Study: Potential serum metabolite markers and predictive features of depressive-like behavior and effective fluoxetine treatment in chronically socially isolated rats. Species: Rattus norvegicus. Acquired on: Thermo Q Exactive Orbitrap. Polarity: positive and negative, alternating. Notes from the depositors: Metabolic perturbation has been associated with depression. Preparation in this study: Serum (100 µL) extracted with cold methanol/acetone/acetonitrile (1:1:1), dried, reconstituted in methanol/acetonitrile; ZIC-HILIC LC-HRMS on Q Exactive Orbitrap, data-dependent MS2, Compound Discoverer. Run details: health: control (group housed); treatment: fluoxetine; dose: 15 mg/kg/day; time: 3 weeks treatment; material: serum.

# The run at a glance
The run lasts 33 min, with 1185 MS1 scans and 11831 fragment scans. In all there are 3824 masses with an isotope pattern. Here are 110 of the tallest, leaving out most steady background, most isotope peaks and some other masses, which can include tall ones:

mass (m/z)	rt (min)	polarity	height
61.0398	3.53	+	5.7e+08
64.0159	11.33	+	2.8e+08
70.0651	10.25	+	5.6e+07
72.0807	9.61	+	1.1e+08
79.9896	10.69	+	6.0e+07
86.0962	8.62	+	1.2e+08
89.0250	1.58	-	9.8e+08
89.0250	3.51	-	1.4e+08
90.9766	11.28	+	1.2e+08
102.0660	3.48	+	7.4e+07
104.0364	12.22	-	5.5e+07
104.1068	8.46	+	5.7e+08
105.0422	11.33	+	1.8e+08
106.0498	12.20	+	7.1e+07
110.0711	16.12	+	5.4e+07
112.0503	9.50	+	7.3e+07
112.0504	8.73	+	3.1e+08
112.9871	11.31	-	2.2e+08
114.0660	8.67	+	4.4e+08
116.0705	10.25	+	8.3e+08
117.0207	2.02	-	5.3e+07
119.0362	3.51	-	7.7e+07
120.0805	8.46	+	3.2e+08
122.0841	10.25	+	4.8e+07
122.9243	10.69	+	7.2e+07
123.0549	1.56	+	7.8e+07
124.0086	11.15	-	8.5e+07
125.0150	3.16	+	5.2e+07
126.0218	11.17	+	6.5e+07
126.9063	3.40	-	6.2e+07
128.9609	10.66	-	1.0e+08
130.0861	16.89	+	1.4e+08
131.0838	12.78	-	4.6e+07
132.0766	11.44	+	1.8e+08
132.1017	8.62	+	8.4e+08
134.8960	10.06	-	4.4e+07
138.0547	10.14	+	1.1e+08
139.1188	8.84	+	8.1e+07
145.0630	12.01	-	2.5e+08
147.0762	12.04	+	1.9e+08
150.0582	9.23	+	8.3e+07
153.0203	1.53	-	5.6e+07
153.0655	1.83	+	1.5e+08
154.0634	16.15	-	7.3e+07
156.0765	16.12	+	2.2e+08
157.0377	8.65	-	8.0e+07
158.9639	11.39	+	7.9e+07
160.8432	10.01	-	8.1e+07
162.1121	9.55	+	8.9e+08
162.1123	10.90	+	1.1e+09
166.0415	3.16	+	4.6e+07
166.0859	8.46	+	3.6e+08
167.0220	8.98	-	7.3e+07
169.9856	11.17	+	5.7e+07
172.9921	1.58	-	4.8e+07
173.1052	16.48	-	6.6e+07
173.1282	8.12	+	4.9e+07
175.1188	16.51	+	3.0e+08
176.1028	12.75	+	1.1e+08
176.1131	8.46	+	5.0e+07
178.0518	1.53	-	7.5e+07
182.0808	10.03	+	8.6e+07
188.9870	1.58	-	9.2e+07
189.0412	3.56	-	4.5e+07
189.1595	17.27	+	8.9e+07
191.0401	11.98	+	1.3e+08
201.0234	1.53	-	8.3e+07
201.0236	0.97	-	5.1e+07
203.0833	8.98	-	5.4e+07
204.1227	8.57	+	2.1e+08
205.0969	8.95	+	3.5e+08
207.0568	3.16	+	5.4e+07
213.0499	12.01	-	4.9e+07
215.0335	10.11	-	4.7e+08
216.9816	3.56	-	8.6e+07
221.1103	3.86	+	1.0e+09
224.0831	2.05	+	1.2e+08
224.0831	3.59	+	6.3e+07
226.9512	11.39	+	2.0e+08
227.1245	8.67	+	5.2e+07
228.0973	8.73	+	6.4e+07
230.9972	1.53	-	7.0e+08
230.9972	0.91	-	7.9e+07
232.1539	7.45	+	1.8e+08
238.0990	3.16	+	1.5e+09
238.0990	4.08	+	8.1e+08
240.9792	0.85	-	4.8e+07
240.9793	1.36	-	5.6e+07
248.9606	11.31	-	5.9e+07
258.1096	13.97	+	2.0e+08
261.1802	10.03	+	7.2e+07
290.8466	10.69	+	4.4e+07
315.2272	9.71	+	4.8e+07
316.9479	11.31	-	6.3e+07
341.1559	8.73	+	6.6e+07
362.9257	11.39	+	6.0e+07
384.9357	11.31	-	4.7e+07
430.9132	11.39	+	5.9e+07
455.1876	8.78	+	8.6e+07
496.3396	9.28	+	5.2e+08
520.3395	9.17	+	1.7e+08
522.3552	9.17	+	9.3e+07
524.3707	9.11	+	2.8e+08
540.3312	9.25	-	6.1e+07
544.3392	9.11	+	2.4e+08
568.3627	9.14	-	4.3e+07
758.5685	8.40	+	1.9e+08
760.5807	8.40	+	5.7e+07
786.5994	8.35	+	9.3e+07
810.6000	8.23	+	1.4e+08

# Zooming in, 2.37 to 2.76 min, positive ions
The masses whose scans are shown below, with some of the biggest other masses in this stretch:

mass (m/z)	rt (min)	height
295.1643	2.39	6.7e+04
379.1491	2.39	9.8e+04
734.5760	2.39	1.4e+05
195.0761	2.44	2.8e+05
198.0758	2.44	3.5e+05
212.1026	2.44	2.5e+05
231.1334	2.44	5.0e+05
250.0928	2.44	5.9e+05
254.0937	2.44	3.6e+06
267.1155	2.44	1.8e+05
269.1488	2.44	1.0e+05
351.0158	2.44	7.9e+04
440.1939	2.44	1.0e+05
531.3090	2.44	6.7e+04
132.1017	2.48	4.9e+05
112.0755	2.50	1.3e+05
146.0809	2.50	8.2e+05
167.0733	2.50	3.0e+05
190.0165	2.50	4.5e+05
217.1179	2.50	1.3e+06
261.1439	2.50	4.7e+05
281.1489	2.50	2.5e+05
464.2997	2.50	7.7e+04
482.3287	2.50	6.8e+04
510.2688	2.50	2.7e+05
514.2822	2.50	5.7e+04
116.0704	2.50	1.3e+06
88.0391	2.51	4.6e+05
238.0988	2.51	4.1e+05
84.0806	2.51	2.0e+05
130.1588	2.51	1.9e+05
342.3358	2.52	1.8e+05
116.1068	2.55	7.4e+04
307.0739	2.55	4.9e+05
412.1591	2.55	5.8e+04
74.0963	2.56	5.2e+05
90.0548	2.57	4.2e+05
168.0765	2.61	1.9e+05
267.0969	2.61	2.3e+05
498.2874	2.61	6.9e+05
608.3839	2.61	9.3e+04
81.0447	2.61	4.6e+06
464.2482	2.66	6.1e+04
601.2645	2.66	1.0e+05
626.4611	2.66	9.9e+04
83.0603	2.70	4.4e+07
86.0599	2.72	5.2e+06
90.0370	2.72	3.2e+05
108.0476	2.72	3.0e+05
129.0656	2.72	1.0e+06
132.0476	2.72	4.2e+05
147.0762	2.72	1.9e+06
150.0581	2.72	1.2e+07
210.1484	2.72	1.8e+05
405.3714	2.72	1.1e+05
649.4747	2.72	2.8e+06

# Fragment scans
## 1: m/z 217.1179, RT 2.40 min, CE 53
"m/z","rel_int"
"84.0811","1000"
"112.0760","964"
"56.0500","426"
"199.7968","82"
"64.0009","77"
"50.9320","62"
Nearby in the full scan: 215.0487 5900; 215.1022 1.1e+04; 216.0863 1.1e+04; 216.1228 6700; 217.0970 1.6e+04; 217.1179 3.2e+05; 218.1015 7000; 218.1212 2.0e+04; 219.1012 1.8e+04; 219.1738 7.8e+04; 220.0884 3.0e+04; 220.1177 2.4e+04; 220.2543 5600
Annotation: Ion C9H17N2O4+, likely [M+H]+ of C9H16N2O4; structure open. Class: Carboxylic acids and derivatives.
Annotated peaks: 56.0500 = C3H6N+; 84.0811 = C5H10N+; 112.0760 = C6H10NO+
Structure candidates for C9H16N2O4 [M+H]+, most likely first: 2-acetamido-6-formamidohexanoic acid, CC(=O)NC(CCCCNC=O)C(=O)O (in silico): 15%; 2,5-Bis(acetylamino)pentanoic acid, CC(=O)NCCCC(NC(C)=O)C(=O)O: 3%; 6-acetamido-2-formamidohexanoic acid, CC(=O)NCCCCC(NC=O)C(=O)O: 3%; not listed: 79%

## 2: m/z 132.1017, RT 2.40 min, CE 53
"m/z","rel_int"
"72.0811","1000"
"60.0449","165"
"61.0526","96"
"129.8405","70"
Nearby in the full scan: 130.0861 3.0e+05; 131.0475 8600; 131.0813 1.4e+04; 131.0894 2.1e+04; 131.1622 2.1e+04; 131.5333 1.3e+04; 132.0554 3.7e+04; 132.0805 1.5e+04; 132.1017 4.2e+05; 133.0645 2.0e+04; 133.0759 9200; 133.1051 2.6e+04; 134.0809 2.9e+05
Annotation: Composition C6H14NO2+; not identified further. Class: Carboxylic acids and derivatives.
Annotated peaks: 60.0449 = C2H6NO+; 72.0811 = C4H10N+

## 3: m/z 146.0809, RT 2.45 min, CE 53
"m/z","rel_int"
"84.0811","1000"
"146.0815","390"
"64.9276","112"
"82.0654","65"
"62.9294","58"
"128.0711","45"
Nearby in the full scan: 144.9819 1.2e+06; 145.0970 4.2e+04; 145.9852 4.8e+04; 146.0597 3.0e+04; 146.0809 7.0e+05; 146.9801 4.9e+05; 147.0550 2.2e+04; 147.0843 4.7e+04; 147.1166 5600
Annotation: Ion C6H12NO3+, likely [M+H]+ of C6H11NO3; structure open.
Annotated peaks: 82.0654 = C5H8N+; 84.0811 = C5H10N+; 128.0711 = C6H10NO2+; 146.0815 = C6H12NO3+ (precursor)

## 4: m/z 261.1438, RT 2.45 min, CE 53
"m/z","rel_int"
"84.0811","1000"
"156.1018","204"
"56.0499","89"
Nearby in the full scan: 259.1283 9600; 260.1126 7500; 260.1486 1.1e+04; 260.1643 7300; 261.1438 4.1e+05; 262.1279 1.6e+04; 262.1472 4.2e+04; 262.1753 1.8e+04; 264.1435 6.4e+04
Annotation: Composition C11H21N2O5+; not identified further. Class: Carboxylic acids and derivatives.
Annotated peaks: 56.0499 = C3H6N+; 84.0811 = C5H10N+; 156.1018 = C8H14NO2+
Structure candidates for C11H20N2O5 [M+H]+, most likely first: CC(=O)NC(CCCCNC(C)C(=O)O)C(=O)O: 12%; not listed: 88%

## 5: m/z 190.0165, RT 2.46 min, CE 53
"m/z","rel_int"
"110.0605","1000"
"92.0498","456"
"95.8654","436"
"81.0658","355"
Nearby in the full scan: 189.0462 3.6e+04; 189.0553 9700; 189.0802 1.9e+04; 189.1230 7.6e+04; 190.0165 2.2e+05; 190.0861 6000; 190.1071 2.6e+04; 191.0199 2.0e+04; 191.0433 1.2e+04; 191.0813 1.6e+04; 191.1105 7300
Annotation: Ion C6H8NO4S+, likely [M+H]+ of C6H7NO4S; structure open.
Annotated peaks: 92.0498 = C6H6N+; 110.0605 = C6H8NO+
Structure candidates for C6H7NO4S [M+H]+, most likely first: Cc1ccc(OS(=O)(=O)O)cn1 (in silico): 9%; 2-Aminophenyl sulfate, Nc1ccccc1OS(=O)(=O)O: 8%; 4-aminophenyl hydrogen sulfate, Nc1ccc(OS(=O)(=O)O)cc1: 6%; not listed: 77%

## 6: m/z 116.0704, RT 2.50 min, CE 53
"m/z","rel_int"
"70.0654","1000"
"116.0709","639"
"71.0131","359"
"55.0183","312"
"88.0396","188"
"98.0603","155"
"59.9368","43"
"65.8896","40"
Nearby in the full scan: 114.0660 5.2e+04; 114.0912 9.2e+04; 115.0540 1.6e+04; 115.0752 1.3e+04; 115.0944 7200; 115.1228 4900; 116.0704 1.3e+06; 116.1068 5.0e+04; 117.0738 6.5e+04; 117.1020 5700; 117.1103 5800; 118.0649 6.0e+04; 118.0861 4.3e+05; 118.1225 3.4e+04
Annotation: [M+H]+ of C5H9NO2, probably Proline, O=C(O)C1CCCN1. Class: Carboxylic acids and derivatives. A better scan would help confirm this.
Annotated peaks: 55.0183 = C3H3O+; 70.0654 = C4H8N+ pyrrolinium (proline/pyrrolidine immonium); 71.0131 = C3H3O2+; 88.0396 = C3H6NO2+; 98.0603 = C5H8NO+; 116.0709 = C5H10NO2+ (precursor)
Structure candidates for C5H9NO2 [M+H]+, most likely first: Proline, O=C(O)C1CCCN1: 76%; not listed: 24%

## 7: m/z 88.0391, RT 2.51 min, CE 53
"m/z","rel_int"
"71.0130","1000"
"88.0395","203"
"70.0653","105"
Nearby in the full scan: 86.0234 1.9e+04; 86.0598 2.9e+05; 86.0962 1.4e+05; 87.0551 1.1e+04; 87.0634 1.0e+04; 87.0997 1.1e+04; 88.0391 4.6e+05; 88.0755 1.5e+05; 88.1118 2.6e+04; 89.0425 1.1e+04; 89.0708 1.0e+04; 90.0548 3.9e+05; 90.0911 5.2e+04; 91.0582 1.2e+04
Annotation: Composition C3H6NO2+; not identified further.
Annotated peaks: 71.0130 = C3H3O2+; 88.0395 = C3H6NO2+ (precursor)

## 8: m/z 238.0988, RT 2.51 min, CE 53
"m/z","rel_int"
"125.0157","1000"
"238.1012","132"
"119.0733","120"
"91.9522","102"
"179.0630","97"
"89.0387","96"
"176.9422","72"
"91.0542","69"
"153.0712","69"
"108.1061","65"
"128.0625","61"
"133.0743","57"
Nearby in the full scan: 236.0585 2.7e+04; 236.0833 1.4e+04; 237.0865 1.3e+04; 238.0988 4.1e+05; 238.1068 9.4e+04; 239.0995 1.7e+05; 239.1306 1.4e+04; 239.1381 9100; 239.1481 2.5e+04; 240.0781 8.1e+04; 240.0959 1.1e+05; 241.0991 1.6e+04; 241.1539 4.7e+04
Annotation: No annotation.

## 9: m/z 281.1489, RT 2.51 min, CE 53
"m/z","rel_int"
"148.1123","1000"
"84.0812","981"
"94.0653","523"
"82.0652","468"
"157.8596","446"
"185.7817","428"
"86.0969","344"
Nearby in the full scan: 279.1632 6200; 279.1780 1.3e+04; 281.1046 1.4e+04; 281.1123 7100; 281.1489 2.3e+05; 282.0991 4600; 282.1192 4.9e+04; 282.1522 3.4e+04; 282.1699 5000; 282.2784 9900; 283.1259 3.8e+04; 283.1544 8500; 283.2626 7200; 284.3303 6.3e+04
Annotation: Ion formula probably C14H21N2O4+. The call may need more than this one scan.
Annotated peaks: 82.0652 = C5H8N+; 84.0812 = C5H10N+; 86.0969 = C5H12N+; 94.0653 = C6H8N+; 148.1123 = C10H14N+

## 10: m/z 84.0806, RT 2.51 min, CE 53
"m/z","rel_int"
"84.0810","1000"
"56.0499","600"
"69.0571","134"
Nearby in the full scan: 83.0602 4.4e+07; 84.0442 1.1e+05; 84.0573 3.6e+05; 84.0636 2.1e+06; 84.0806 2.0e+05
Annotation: Ion C5H10N+, likely [M+H]+ of C5H9N; structure open. The spectrum may be mixed.
Annotated peaks: 56.0499 = C3H6N+; 84.0810 = C5H10N+ (precursor)

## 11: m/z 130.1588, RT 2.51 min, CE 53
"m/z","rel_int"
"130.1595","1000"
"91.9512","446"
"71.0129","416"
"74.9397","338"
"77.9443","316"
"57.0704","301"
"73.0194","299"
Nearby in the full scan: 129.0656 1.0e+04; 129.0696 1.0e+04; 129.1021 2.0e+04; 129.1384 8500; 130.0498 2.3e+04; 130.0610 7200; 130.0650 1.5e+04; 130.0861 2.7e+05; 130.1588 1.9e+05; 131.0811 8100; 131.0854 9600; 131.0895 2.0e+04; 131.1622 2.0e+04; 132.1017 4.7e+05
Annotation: Ion formula probably C8H20N+. Much of the strong signal is not assigned to this ion. The spectrum may be mixed.

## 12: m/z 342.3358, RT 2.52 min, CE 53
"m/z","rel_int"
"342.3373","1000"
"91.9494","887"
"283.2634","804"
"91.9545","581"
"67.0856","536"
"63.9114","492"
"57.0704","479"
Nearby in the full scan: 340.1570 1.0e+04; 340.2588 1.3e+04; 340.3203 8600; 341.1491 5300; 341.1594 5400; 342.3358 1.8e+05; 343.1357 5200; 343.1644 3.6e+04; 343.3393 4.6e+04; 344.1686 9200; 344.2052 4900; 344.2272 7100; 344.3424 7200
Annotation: Composition C21H44NO2+; not identified further. A better scan would help confirm this. Much of the strong signal is not assigned to this ion.

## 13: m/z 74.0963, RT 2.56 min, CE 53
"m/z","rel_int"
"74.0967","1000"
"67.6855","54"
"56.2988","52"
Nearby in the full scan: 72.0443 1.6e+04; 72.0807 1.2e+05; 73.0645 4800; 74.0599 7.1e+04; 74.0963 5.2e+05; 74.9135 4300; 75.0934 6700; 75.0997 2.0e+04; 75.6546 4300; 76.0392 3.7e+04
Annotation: Composition C4H12N+; not identified further. A better scan would help confirm this.

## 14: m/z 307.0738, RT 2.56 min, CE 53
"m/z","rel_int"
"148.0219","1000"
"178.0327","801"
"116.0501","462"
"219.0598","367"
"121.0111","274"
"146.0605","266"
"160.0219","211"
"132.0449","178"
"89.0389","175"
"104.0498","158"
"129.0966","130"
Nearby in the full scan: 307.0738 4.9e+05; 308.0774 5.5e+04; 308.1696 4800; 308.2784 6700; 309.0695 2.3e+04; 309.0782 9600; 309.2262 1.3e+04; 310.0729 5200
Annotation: Ion formula probably C14H15N2O4S+. A better scan would help confirm this.
Annotated peaks: 89.0389 = C7H5+; 104.0498 = C7H6N+; 116.0501 = C8H6N+; 121.0111 = C7H5S+; 132.0449 = C8H6NO+; 146.0605 = C9H8NO+; 148.0219 = C8H6NS+; 160.0219 = C9H6NS+; 178.0327 = C9H8NOS+; 219.0598 = C11H11N2OS+

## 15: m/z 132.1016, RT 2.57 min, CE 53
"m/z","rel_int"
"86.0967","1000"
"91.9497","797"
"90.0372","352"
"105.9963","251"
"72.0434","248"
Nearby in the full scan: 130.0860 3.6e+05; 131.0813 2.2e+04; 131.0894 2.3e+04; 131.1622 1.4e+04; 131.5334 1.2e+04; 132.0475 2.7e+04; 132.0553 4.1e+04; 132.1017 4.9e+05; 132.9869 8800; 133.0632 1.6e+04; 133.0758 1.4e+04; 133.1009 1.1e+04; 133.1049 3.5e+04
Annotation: Ion C6H14NO2+, likely [M+H]+ of C6H13NO2; structure open. Much of the strong signal is not assigned to this ion.

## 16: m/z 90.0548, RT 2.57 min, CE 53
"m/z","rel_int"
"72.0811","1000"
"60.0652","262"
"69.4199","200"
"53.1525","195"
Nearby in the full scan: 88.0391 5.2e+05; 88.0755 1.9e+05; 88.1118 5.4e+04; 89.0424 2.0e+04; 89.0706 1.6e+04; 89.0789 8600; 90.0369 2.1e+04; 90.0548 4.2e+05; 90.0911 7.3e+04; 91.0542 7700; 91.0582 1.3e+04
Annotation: Ion formula probably C3H8NO2+. A better scan would help confirm this. Much of the strong signal is not assigned to this ion.

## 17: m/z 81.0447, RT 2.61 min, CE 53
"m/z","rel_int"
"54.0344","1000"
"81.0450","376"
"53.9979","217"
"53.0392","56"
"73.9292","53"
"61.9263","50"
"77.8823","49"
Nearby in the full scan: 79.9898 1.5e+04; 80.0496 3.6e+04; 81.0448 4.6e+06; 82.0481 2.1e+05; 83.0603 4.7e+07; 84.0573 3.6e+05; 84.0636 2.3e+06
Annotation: Ion C4H5N2+, likely [M+H]+ of C4H4N2; structure open.
Annotated peaks: 54.0344 = C3H4N+; 81.0450 = C4H5N2+ (precursor)
Structure candidates, most likely first: Pyrimidine, c1cncnc1 as [M+H]+: 17%; 1H-imidazol-5-ylmethanol, OCc1cnc[nH]1 as [M+H-H2O]+: 7%; Pyrazine, c1cnccn1 as [M+H]+: 3%; not listed: 73%

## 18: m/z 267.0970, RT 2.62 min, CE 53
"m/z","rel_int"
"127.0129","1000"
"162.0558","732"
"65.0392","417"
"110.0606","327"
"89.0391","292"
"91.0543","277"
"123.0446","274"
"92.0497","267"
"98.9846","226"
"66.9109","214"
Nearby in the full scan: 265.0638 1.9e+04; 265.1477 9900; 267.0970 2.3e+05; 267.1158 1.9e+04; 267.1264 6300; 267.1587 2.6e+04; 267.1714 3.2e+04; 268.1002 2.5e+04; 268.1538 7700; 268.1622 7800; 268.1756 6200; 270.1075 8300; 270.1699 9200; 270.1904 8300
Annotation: No confident match or formula.

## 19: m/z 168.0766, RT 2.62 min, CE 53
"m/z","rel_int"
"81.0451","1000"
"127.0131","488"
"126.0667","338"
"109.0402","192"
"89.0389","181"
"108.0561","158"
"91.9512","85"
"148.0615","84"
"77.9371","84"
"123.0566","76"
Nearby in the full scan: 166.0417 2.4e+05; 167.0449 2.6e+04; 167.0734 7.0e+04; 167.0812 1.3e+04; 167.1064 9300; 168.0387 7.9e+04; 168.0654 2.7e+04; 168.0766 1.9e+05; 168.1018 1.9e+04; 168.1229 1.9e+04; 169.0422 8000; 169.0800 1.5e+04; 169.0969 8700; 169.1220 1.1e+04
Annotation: Ion formula probably C7H10N3O2+.
Annotated peaks: 81.0451 = C4H5N2+; 108.0561 = C5H6N3+; 109.0402 = C5H5N2O+; 123.0566 = C6H7N2O+; 126.0667 = C5H8N3O+

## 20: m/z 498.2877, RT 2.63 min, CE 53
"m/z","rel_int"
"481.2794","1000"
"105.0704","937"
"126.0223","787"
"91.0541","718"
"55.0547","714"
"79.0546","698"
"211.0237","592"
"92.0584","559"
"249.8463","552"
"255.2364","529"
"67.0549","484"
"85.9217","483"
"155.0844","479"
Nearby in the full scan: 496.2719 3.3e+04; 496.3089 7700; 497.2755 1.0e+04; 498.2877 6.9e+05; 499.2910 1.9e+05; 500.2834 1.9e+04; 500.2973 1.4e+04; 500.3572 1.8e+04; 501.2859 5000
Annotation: Ion formula probably C26H44NO6S+.
Annotated peaks: 55.0547 = C4H7+; 67.0549 = C5H7+; 79.0546 = C6H7+; 91.0541 = C7H7+; 105.0704 = C8H9+; 126.0223 = C2H8NO3S+; 211.0237 = C9H7O6+

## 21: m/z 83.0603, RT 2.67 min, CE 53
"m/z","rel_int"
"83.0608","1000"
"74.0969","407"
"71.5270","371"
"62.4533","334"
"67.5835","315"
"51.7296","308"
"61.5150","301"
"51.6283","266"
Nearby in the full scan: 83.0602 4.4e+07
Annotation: Composition C4H7N2+; not identified further. A better scan would help confirm this. Much of the strong signal is not assigned to this ion.

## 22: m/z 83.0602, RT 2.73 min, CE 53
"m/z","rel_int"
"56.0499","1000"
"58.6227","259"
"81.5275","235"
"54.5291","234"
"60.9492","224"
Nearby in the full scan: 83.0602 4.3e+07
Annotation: Ion C4H7N2+, likely [M+H]+ of C4H6N2; structure open. A better scan would help confirm this.
Annotated peaks: 56.0499 = C3H6N+
Structure candidates for C4H6N2 [M+H]+, most likely first: Fomepizole, Cc1cn[nH]c1: 34%; 4-methylimidazole, Cc1cnc[nH]1: 6%; not listed: 60%

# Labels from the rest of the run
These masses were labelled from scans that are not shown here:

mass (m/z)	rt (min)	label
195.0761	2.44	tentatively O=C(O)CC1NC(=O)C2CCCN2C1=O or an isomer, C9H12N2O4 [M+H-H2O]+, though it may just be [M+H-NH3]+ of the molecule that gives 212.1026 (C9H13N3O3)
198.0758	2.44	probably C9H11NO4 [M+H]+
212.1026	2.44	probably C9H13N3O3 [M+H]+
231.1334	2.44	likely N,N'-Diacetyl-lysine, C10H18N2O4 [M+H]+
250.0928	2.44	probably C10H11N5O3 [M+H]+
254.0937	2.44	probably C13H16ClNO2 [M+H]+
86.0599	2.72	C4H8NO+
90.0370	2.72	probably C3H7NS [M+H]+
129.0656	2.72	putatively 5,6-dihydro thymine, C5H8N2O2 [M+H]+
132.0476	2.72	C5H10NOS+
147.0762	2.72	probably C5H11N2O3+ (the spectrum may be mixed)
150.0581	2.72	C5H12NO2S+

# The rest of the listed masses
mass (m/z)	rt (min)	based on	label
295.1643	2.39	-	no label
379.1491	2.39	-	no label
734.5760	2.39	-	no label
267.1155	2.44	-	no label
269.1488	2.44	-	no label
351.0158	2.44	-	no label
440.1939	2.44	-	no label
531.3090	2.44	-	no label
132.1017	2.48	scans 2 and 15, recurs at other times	probably C6H13NO2 [M+H]+ (the spectrum may be mixed) (perhaps background, or a peak's tail)
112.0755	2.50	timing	probably an in-source fragment of the molecule that gives 217.1179 (C9H16N2O4)
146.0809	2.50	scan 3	probably C6H11NO3 [M+H]+
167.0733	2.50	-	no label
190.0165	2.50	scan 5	probably C6H7NO4S [M+H]+
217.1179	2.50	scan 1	probably C9H16N2O4 [M+H]+
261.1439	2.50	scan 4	C11H21N2O5+
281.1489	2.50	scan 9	tentatively C14H21N2O4+
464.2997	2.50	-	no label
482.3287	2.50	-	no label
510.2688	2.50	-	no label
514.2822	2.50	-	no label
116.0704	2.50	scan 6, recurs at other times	likely Proline, C5H9NO2 [M+H]+ (perhaps background, or a peak's tail)
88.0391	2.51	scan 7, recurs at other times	C3H6NO2+ (perhaps background, or a peak's tail)
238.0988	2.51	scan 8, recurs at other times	no label (perhaps background, or a peak's tail)
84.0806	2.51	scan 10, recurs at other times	probably C5H9N [M+H]+ (the spectrum may be mixed) (perhaps background, or a peak's tail)
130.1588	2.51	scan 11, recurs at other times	tentatively C8H20N+ (the spectrum may be mixed) (perhaps background, or a peak's tail)
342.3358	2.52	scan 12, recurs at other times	probably C21H44NO2+ (the spectrum may be mixed) (perhaps background, or a peak's tail)
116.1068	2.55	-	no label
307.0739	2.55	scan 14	tentatively C14H15N2O4S+
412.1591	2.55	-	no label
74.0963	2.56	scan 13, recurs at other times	probably C4H12N+ (perhaps background, or a peak's tail)
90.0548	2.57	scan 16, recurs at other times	tentatively C3H8NO2+ (the spectrum may be mixed) (perhaps background, or a peak's tail)
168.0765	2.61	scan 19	tentatively C7H10N3O2+
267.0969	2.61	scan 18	no label
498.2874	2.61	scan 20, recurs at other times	tentatively C26H44NO6S+ (perhaps background, or a peak's tail)
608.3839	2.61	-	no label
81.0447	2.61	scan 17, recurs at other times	probably C4H4N2 [M+H]+ (perhaps background, or a peak's tail)
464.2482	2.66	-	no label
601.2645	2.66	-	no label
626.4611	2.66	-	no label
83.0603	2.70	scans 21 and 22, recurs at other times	probably C4H6N2 [M+H]+ (perhaps background, or a peak's tail)
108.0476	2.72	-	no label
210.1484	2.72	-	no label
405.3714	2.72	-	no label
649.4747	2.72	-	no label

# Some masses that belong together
- At 2.50 min, 2 masses probably come from one molecule, C9H16N2O4: 217.1179 [M+H]+ and 112.0755 fragment.